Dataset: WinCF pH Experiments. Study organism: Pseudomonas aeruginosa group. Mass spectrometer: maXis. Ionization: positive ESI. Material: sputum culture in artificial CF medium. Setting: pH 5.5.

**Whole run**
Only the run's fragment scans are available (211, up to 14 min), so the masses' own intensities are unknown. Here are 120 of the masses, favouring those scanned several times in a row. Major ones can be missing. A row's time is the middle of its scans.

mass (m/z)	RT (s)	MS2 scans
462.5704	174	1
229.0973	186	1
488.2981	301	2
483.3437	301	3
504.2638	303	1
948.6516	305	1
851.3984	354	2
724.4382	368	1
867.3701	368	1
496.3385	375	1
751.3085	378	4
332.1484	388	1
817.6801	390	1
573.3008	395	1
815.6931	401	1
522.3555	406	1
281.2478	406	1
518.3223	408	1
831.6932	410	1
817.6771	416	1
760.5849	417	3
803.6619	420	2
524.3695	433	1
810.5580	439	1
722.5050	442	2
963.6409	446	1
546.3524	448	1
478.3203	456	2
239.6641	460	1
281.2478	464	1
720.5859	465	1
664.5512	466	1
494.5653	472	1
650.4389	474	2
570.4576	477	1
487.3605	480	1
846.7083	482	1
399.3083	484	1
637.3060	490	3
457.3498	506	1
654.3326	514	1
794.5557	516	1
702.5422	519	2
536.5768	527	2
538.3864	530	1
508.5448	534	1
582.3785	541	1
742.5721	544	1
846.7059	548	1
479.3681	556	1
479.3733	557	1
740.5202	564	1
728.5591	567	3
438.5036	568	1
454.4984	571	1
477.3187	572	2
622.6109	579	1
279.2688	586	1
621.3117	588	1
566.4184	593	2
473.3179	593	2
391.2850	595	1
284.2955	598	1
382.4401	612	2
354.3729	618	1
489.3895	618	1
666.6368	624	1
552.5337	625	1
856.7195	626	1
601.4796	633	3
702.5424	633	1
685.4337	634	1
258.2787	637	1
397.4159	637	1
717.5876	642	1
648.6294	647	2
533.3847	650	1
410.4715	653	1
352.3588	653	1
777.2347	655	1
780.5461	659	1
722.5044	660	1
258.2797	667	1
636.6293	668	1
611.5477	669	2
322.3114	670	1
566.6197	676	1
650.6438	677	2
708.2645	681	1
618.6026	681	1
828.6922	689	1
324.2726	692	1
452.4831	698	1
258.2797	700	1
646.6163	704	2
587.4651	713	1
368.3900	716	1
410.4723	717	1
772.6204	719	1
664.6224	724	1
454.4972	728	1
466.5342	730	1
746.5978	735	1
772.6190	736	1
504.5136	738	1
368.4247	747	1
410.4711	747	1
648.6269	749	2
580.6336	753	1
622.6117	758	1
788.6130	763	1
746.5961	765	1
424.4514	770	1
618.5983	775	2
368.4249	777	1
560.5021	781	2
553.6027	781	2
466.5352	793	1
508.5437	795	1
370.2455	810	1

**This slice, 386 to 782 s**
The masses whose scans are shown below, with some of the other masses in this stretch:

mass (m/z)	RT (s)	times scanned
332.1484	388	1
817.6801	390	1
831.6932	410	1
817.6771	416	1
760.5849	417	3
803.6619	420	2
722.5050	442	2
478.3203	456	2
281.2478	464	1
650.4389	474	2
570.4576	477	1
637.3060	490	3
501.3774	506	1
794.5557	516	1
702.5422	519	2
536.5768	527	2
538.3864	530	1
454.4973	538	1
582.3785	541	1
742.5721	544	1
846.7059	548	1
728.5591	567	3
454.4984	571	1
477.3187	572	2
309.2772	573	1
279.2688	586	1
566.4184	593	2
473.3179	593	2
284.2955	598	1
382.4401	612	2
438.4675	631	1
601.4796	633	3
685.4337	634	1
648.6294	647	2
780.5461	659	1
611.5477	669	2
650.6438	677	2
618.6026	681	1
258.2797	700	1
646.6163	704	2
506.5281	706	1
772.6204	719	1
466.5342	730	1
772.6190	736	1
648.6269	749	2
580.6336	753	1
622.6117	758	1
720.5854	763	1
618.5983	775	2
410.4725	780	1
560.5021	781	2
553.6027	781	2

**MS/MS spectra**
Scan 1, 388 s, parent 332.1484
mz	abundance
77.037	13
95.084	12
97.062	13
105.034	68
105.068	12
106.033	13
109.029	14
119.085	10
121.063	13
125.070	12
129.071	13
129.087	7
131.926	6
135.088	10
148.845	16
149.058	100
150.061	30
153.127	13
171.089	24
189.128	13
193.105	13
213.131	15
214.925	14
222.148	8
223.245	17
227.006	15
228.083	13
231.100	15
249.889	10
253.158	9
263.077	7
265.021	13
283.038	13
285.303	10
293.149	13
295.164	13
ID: Ion formula probably C18H22NO5+.

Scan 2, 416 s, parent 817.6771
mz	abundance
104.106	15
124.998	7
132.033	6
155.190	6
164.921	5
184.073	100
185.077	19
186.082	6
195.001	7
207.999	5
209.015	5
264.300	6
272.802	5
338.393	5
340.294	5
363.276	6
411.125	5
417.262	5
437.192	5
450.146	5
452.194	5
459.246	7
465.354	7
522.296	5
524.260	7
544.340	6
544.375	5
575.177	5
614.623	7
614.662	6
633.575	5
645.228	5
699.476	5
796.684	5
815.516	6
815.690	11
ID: Likely the lipid PC O-38:2 (C46H90NO7P, [M+NH4]+).

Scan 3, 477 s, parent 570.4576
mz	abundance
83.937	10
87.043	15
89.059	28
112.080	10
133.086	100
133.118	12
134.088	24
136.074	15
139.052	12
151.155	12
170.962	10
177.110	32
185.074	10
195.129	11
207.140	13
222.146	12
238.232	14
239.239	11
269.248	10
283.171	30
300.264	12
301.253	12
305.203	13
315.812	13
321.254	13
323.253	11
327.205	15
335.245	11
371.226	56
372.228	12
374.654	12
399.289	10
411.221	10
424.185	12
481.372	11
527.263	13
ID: Ion formula probably C29H64NO9+.

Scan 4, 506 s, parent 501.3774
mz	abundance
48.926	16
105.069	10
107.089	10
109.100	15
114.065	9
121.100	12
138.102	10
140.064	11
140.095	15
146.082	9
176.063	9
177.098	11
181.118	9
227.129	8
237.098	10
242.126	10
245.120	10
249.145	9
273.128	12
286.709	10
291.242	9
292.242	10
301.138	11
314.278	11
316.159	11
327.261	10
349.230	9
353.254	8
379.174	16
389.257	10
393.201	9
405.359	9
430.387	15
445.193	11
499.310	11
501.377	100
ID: Ion formula probably C26H54NaO7+. Another ion of the same compound would help confirm this.

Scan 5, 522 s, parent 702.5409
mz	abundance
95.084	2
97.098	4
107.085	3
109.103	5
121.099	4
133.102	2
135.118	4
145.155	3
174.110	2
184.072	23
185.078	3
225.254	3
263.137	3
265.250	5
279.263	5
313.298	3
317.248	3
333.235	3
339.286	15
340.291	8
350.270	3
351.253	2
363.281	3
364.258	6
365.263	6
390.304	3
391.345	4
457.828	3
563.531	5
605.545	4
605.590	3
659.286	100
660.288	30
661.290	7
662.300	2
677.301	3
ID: Ion formula probably C39H77NO7P+. A better scan would help confirm this. Much of the strong signal is not assigned to this ion.

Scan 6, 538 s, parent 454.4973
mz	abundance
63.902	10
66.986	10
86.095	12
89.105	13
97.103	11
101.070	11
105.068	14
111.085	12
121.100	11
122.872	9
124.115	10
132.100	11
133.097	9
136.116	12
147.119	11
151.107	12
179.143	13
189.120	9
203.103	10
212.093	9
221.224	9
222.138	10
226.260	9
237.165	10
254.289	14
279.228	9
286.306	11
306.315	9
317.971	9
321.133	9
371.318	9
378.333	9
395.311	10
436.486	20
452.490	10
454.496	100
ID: Precursor loses H2O to 436.486. Ion formula probably C30H64NO+. A better scan would help confirm this. Much of the strong signal is not assigned to this ion.

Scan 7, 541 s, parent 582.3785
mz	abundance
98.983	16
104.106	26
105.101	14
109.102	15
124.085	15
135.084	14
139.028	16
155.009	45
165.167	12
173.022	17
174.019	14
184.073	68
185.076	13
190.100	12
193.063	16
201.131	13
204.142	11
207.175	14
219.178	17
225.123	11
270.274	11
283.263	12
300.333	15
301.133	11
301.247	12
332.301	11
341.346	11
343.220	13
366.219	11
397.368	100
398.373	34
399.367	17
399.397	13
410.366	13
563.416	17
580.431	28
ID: Tentatively the lipid LPS 22:0 (C28H56NO9P, [M+H]+). A better scan would help confirm this.

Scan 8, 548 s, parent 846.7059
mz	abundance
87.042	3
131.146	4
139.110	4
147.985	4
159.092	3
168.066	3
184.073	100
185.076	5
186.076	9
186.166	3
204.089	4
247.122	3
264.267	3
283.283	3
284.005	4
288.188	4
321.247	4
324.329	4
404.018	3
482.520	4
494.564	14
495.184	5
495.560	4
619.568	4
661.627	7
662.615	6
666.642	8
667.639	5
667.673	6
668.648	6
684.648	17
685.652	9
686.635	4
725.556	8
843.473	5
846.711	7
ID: Tentatively the lipid SM 42:2;O3 (C47H93N2O7P, [M+NH4]+).

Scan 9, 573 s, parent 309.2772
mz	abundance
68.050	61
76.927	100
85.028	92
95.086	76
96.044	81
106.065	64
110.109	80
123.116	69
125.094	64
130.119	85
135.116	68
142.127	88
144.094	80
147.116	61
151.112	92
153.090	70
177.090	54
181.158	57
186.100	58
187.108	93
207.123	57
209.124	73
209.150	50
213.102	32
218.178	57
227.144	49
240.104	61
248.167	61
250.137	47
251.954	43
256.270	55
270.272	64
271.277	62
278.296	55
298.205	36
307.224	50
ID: Ion formula probably C20H37O2+. A better scan would help confirm this. Much of the strong signal is not assigned to this ion.

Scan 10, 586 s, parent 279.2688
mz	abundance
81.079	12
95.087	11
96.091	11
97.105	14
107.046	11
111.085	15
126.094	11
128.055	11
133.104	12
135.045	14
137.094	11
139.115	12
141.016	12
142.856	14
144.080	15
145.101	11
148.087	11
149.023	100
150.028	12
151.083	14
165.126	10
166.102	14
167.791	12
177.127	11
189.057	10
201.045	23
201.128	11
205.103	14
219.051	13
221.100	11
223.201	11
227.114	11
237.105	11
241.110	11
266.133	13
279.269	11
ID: No confident formula. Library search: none.

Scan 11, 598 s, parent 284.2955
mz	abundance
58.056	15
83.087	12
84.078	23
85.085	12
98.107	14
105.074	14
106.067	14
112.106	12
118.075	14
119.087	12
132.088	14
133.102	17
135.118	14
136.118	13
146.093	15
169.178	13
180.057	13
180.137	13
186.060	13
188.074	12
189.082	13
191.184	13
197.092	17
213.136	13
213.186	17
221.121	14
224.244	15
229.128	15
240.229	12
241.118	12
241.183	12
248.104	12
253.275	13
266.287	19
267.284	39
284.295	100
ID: Ion formula probably C18H38NO+. Much of the strong signal is not assigned to this ion.

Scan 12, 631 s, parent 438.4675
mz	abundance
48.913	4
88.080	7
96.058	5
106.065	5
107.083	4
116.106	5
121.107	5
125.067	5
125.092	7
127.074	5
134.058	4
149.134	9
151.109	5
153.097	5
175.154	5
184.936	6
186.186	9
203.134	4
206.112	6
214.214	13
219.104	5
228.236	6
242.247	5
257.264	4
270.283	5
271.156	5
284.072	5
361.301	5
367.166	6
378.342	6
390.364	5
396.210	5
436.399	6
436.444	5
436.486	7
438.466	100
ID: Ion formula probably C29H60NO+. A better scan would help confirm this.

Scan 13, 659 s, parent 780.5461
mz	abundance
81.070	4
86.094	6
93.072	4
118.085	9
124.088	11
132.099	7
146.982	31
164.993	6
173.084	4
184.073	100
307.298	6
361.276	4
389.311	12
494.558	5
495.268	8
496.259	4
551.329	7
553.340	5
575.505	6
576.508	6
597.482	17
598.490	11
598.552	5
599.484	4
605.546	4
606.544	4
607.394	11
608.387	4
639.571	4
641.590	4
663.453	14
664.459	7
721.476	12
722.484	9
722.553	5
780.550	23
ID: Ion formula probably C42H80NNaO8P+. Likely class: Glycerophospholipids. A better scan would help confirm this.

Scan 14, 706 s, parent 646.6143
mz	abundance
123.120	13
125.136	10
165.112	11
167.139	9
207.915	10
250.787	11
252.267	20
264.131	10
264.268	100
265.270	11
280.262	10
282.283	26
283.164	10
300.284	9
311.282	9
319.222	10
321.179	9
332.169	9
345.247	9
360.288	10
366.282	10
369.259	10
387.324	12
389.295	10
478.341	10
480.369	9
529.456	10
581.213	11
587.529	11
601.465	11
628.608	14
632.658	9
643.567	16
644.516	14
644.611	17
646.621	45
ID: Likely the lipid Cer 42:3;O2 (C42H79NO3, [M+H]+).

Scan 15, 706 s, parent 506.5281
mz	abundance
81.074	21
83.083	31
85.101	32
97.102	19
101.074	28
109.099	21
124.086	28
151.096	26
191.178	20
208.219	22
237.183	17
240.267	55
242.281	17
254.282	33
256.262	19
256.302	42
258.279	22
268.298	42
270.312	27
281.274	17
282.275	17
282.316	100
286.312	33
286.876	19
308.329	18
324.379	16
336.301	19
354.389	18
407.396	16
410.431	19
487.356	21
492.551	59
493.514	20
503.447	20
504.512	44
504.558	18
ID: Ion formula probably C34H68NO+.

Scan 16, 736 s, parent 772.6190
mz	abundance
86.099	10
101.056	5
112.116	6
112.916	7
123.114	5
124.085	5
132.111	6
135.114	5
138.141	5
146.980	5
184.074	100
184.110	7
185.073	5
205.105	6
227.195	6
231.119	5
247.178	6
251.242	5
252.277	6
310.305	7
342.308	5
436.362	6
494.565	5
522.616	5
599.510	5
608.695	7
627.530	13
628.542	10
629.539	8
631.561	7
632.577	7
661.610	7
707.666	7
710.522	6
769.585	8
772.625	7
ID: Likely the lipid PC O-36:2 (C44H86NO7P, [M+H]+).

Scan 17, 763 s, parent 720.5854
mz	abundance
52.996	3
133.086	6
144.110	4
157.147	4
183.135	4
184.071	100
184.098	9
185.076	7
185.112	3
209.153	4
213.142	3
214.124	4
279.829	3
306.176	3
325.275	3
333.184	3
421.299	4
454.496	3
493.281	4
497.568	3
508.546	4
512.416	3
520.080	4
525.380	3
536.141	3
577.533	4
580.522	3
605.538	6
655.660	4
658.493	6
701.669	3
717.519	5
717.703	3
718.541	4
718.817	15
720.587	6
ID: Ion formula probably C40H83NO7P+. A better scan would help confirm this.

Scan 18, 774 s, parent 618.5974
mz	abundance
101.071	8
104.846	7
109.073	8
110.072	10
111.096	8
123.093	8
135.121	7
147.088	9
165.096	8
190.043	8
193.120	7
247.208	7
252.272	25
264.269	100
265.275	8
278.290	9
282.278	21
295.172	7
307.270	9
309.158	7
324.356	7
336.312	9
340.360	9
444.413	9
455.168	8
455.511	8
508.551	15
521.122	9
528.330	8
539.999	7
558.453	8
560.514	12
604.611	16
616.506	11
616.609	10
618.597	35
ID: Small ions: 123.093 C7H11N2+, 101.071 C4H9N2O+. No confident formula. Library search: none.

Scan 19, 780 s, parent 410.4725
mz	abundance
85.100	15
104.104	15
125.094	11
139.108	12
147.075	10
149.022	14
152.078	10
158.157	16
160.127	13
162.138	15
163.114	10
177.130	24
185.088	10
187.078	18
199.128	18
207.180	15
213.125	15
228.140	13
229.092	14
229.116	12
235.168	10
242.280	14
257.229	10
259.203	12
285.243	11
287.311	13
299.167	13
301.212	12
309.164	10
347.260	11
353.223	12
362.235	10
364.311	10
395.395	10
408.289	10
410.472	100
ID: Ion formula probably C28H60N+. A better scan would help confirm this. Much of the strong signal is not assigned to this ion.

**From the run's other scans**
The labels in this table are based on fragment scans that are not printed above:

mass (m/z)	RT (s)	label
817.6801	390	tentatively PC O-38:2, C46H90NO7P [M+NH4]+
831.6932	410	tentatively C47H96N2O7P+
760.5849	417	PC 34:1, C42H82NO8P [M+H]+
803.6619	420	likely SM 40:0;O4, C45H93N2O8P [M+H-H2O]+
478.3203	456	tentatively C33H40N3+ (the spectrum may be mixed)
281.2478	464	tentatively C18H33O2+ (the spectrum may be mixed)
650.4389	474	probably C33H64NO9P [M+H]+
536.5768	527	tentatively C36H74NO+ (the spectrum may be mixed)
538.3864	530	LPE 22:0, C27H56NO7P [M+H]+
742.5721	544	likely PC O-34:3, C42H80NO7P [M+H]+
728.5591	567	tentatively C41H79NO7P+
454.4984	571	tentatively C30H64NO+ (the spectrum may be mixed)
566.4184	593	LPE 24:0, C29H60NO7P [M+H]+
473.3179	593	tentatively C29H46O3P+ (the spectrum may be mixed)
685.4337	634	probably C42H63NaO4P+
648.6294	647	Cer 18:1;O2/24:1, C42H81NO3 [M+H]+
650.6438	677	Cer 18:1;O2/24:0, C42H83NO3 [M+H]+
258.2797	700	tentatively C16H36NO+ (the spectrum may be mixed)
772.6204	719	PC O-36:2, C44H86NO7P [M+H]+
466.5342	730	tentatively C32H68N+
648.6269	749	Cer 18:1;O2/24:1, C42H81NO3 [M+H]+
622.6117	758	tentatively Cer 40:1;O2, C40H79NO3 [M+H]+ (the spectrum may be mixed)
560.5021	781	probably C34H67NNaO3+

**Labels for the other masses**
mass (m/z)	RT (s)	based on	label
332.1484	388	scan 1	tentatively C18H22NO5+
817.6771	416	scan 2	likely PC O-38:2, C46H90NO7P [M+NH4]+
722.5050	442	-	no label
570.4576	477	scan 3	tentatively C29H64NO9+
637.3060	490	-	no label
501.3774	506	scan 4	tentatively C26H54NaO7+
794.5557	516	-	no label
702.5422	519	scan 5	tentatively C39H77NO7P+ (the spectrum may be mixed)
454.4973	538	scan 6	tentatively C30H64NO+ (the spectrum may be mixed)
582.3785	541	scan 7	tentatively LPS 22:0, C28H56NO9P [M+H]+
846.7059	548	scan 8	tentatively SM 42:2;O3, C47H93N2O7P [M+NH4]+
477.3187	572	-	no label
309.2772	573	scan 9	tentatively C20H37O2+ (the spectrum may be mixed)
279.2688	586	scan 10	no label
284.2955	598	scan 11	tentatively C18H38NO+ (the spectrum may be mixed)
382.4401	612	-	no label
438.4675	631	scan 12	tentatively C29H60NO+
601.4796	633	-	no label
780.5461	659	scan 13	tentatively C42H80NNaO8P+
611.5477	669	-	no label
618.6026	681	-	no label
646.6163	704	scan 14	likely Cer 42:3;O2, C42H79NO3 [M+H]+
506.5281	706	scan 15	tentatively C34H68NO+
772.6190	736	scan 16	likely PC O-36:2, C44H86NO7P [M+H]+
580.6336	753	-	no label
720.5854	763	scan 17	tentatively C40H83NO7P+
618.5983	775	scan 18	no label
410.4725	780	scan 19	tentatively C28H60N+ (the spectrum may be mixed)
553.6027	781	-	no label